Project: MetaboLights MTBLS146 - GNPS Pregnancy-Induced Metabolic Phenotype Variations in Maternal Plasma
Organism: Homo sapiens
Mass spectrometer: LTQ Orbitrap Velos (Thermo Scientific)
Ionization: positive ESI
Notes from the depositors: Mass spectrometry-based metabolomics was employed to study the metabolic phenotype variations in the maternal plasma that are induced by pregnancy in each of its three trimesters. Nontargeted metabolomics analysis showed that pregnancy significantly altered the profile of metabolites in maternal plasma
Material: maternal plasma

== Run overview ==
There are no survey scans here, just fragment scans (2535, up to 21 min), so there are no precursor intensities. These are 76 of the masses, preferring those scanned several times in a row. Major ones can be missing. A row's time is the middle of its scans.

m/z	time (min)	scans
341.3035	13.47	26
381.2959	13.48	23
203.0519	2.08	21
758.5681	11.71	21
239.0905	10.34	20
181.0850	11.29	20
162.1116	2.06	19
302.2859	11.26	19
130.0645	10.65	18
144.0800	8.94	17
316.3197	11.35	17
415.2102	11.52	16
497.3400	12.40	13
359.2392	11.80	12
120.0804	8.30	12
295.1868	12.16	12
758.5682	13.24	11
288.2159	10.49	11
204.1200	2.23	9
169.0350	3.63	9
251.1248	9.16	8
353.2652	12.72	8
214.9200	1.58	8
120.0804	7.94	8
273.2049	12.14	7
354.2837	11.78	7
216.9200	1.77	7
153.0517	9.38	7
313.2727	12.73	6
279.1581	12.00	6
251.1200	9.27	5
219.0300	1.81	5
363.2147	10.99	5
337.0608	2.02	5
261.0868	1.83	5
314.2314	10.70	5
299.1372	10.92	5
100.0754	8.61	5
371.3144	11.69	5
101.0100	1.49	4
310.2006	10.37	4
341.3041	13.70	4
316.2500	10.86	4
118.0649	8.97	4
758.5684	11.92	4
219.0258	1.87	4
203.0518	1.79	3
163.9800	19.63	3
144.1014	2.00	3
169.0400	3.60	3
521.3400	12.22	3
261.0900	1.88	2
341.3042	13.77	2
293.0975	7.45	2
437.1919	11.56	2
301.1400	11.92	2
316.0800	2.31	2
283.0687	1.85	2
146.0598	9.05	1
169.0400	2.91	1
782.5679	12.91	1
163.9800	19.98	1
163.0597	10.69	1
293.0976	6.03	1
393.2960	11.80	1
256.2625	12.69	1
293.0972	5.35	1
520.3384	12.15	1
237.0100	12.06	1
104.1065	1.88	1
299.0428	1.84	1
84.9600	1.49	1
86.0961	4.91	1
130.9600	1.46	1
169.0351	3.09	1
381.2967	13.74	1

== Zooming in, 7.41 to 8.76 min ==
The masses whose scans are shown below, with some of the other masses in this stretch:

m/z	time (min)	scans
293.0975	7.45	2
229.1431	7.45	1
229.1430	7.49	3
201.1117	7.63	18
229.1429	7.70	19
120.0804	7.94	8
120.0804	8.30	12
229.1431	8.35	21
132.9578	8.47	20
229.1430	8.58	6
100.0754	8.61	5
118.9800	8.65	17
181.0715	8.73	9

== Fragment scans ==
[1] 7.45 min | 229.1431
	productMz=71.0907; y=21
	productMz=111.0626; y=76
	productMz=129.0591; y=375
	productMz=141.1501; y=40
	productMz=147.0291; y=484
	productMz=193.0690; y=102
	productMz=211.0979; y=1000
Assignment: Tentative composition C12H21O4+. A better scan would help confirm this. Some main peaks are unassigned, so the spectrum may be mixed.

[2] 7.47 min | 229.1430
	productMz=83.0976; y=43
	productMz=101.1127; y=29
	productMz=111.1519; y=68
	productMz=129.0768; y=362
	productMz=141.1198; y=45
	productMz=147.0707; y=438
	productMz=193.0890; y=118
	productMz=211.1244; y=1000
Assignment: Tentative composition C12H21O4+. A better scan would help confirm this. Some main peaks are unassigned, so the spectrum may be mixed.

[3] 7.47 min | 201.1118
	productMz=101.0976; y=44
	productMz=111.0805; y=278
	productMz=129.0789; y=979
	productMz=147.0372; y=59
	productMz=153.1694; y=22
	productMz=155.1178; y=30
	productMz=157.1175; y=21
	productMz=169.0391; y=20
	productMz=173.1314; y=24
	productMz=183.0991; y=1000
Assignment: Tentative composition C10H17O4+. A better scan would help confirm this.

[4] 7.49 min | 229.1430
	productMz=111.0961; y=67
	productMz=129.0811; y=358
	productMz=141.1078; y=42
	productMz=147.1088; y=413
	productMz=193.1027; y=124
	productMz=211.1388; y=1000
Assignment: Tentative composition C12H21O4+. A better scan would help confirm this. Some main peaks are unassigned, so the spectrum may be mixed.

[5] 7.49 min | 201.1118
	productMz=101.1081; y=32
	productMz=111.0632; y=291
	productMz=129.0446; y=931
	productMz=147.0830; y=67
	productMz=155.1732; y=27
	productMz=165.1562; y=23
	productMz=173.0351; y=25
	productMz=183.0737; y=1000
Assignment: Tentative composition C10H17O4+. A better scan would help confirm this. Some main peaks are unassigned, so the spectrum may be mixed.

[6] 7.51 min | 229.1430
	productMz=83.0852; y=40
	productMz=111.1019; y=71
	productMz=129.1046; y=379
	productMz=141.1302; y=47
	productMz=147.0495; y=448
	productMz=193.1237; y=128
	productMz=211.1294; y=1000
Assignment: Tentative composition C12H21O4+. A better scan would help confirm this.

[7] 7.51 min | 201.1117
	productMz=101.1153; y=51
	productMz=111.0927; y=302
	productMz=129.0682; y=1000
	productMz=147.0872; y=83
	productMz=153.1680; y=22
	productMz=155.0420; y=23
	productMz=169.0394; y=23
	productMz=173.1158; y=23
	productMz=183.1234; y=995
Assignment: Tentative composition C10H17O4+. A better scan would help confirm this. Some main peaks are unassigned, so the spectrum may be mixed.

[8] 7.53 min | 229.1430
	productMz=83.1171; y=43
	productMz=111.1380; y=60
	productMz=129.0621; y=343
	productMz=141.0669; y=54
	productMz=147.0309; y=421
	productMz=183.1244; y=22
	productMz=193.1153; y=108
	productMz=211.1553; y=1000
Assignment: Tentative composition C12H21O4+. A better scan would help confirm this. Some main peaks are unassigned, so the spectrum may be mixed.

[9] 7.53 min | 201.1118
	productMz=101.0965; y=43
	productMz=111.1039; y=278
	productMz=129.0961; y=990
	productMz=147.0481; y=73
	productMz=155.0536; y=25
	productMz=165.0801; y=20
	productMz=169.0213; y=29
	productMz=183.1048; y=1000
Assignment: Tentative composition C10H17O4+. A better scan would help confirm this. Some main peaks are unassigned, so the spectrum may be mixed.

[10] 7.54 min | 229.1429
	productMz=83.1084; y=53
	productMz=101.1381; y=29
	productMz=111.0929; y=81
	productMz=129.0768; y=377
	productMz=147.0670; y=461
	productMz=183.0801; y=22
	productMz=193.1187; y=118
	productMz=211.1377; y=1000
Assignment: Tentative composition C12H21O4+. A better scan would help confirm this. Some main peaks are unassigned, so the spectrum may be mixed.

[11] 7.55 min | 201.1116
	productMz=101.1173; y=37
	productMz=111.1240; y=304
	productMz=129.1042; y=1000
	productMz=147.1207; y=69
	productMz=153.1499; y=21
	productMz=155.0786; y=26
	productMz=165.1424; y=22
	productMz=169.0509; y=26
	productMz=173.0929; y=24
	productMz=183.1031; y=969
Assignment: Tentative composition C10H17O4+. A better scan would help confirm this. Some main peaks are unassigned, so the spectrum may be mixed.

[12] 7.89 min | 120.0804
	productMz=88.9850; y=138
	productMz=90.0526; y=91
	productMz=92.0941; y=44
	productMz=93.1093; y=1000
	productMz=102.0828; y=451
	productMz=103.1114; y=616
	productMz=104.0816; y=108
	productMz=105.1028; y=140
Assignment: The ion is C8H10N+. A better scan would help confirm this. Some main peaks are unassigned, so the spectrum may be mixed.

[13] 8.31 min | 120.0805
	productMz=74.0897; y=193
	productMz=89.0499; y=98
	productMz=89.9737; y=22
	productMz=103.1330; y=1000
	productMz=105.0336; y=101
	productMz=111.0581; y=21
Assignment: Tentative composition C8H10N+. A better scan would help confirm this. Some main peaks are unassigned, so the spectrum may be mixed.

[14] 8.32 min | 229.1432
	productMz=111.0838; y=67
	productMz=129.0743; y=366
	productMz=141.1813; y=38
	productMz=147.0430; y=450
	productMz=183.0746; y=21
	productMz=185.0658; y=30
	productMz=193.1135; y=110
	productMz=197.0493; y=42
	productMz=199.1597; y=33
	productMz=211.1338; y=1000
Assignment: Tentative composition C12H21O4+. A better scan would help confirm this. Confidence 0.90.
Annotated peaks: 211.1338 = C12H19O3+ (loss of H2O)

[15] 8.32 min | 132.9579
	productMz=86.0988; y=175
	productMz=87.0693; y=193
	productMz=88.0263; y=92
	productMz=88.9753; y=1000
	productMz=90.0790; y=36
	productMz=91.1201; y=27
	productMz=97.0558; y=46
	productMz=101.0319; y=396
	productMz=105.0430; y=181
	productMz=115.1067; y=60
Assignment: Reads as inorganic or metal-containing ion. A better scan would help confirm this. Confidence 0.71.

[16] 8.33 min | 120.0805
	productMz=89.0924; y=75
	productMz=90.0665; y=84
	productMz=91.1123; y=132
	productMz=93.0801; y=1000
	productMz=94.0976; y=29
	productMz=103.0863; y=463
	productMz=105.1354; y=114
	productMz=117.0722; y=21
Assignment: Tentative composition C8H10N+. A better scan would help confirm this. Some main peaks are unassigned, so the spectrum may be mixed.

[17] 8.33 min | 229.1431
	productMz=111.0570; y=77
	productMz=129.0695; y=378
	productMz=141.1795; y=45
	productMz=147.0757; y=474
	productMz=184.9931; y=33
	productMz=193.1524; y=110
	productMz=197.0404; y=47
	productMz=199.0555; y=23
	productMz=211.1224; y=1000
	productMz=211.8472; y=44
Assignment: Tentative composition C12H21O4+. A better scan would help confirm this. Some main peaks are unassigned, so the spectrum may be mixed.

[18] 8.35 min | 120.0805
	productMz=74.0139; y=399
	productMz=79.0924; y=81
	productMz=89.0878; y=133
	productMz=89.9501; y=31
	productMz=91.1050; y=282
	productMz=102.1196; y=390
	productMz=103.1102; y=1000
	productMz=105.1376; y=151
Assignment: Tentative composition C8H10N+. A better scan would help confirm this. Some main peaks are unassigned, so the spectrum may be mixed.

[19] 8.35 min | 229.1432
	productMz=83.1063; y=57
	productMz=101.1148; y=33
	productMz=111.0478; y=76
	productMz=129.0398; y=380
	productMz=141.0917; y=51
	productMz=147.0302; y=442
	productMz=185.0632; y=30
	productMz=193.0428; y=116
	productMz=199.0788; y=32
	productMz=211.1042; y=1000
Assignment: Tentative composition C12H21O4+. A better scan would help confirm this. Some main peaks are unassigned, so the spectrum may be mixed.

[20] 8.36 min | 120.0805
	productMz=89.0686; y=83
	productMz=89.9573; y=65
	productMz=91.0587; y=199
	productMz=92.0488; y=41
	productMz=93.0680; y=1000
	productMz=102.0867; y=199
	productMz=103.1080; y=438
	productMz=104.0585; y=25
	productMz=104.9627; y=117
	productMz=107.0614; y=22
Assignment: Tentative composition C8H10N+. A better scan would help confirm this. Some main peaks are unassigned, so the spectrum may be mixed.

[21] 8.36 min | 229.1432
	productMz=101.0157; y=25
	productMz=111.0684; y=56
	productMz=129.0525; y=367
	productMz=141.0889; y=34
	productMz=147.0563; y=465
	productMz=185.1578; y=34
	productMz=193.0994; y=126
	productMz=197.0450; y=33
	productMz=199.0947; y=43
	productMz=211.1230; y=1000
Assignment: The ion is C12H21O4+. A better scan would help confirm this. Some main peaks are unassigned, so the spectrum may be mixed.

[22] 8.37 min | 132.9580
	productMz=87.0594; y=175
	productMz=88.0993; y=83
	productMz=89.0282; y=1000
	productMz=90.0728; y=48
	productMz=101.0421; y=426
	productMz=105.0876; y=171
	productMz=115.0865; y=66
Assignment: Reads as inorganic or metal-containing ion. A better scan would help confirm this. Confidence 0.55.

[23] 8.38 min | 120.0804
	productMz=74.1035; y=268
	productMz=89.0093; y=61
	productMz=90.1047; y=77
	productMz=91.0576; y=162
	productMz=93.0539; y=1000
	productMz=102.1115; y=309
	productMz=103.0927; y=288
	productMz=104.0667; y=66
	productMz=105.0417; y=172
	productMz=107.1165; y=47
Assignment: Tentative composition C8H10N+. A better scan would help confirm this. Some main peaks are unassigned, so the spectrum may be mixed.

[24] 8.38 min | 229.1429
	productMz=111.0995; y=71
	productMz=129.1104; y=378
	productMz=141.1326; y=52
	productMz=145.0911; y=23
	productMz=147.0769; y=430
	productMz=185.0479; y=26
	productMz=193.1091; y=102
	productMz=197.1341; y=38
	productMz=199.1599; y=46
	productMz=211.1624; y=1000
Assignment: Tentative composition C12H21O4+. A better scan would help confirm this. Some main peaks are unassigned, so the spectrum may be mixed.

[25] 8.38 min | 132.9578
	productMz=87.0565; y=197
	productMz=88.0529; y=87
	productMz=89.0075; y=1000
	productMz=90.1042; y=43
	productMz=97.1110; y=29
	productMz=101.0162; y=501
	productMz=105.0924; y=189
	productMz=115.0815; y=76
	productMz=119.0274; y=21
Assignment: Reads as inorganic or metal-containing ion. A better scan would help confirm this. Confidence 0.66.

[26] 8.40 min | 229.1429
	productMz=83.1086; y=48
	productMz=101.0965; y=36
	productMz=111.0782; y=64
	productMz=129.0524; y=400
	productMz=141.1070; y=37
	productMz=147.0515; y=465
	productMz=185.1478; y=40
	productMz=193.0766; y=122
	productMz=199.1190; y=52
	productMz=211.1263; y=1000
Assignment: Tentative composition C12H21O4+. A better scan would help confirm this. Some main peaks are unassigned, so the spectrum may be mixed.

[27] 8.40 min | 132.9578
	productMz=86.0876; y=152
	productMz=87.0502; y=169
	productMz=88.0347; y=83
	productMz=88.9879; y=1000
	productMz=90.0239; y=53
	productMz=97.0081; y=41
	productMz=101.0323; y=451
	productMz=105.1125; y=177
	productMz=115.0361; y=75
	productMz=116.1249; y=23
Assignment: Reads as inorganic or metal-containing ion. A better scan would help confirm this. Confidence 0.69.

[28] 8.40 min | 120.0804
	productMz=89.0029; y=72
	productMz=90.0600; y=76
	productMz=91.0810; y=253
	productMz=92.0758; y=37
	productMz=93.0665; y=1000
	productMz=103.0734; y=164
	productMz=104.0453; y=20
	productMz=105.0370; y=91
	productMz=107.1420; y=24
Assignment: Tentative composition C8H10N+. A better scan would help confirm this. Some main peaks are unassigned, so the spectrum may be mixed.

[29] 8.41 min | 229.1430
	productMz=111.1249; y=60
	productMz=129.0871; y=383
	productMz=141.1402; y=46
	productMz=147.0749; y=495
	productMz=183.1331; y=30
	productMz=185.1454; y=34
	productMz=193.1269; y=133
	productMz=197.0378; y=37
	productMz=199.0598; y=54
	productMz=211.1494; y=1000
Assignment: Tentative composition C12H21O4+. A better scan would help confirm this. Some main peaks are unassigned, so the spectrum may be mixed.

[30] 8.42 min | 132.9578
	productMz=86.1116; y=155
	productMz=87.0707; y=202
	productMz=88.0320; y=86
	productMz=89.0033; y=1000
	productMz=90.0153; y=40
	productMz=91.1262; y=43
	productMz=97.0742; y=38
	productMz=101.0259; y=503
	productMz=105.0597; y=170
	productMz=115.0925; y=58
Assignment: Reads as inorganic or metal-containing ion. A better scan would help confirm this. Confidence 0.65.

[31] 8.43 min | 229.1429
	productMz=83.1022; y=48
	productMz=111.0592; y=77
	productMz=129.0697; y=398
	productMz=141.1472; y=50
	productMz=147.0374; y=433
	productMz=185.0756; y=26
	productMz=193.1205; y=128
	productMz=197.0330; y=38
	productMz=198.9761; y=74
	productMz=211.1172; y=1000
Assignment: Tentative composition C12H21O4+. A better scan would help confirm this. Some main peaks are unassigned, so the spectrum may be mixed.

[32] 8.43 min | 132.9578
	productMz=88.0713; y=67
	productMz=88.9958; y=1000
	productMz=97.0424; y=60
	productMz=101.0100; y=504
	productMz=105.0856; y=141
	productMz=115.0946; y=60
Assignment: Reads as inorganic or metal-containing ion. A better scan would help confirm this. Confidence 0.67.

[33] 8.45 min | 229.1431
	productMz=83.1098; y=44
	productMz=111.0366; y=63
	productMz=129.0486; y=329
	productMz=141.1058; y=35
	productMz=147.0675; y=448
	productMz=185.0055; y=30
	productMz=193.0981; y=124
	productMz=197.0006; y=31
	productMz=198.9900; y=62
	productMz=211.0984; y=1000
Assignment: The ion is C12H21O4+. A better scan would help confirm this. Some main peaks are unassigned, so the spectrum may be mixed.

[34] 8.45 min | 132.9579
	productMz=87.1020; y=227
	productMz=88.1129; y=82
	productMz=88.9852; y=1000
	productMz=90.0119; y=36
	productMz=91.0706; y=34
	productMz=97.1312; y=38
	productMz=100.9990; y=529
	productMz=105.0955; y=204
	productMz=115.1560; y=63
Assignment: Reads as inorganic or metal-containing ion. A better scan would help confirm this. Confidence 0.63.

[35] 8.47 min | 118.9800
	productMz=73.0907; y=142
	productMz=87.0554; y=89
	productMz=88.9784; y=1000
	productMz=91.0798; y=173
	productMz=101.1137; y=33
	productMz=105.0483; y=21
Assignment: Reads as inorganic or metal-containing ion. A better scan would help confirm this. Confidence 0.78.

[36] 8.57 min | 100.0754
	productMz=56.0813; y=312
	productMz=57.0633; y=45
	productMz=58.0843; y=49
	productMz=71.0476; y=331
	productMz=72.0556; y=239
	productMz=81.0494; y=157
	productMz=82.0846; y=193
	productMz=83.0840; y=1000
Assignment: Tentative composition C5H10NO+. Some main peaks are unassigned, so the spectrum may be mixed.

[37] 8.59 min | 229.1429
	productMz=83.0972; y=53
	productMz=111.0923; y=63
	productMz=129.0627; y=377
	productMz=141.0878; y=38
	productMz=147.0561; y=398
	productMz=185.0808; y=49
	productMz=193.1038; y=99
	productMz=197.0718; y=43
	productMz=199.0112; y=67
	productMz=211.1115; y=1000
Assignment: The ion is C12H21O4+. A better scan would help confirm this. Some main peaks are unassigned, so the spectrum may be mixed.

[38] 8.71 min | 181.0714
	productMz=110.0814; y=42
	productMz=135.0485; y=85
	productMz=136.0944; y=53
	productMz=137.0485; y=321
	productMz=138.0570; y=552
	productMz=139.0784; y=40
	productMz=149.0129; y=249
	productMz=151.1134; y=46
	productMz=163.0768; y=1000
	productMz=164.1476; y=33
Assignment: Tentative composition C7H9N4O2+. A better scan would help confirm this. Some main peaks are unassigned, so the spectrum may be mixed.

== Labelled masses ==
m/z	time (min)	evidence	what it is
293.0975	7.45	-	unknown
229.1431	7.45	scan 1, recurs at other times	tentatively C12H21O4+ (the spectrum may be mixed) (perhaps background, or a peak's tail)
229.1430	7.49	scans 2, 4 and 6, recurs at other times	tentatively C12H21O4+ (the spectrum may be mixed) (perhaps background, or a peak's tail)
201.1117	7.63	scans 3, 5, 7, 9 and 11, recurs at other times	tentatively C10H17O4+ (perhaps background, or a peak's tail)
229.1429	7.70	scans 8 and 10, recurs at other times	tentatively C12H21O4+ (the spectrum may be mixed) (perhaps background, or a peak's tail)
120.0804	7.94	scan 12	probably C8H10N+ (the spectrum may be mixed)
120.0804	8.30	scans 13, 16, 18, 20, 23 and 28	tentatively C8H10N+ (the spectrum may be mixed)
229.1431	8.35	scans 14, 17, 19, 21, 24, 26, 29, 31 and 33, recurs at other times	tentatively C12H21O4+ (perhaps background, or a peak's tail)
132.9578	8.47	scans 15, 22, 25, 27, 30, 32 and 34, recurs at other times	probably an inorganic or metal-containing ion (perhaps background, or a peak's tail)
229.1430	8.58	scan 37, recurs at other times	probably C12H21O4+ (the spectrum may be mixed) (perhaps background, or a peak's tail)
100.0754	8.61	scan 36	tentatively C5H10NO+ (the spectrum may be mixed)
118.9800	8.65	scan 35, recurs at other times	probably an inorganic or metal-containing ion (perhaps background, or a peak's tail)
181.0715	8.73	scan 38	tentatively C7H9N4O2+ (the spectrum may be mixed)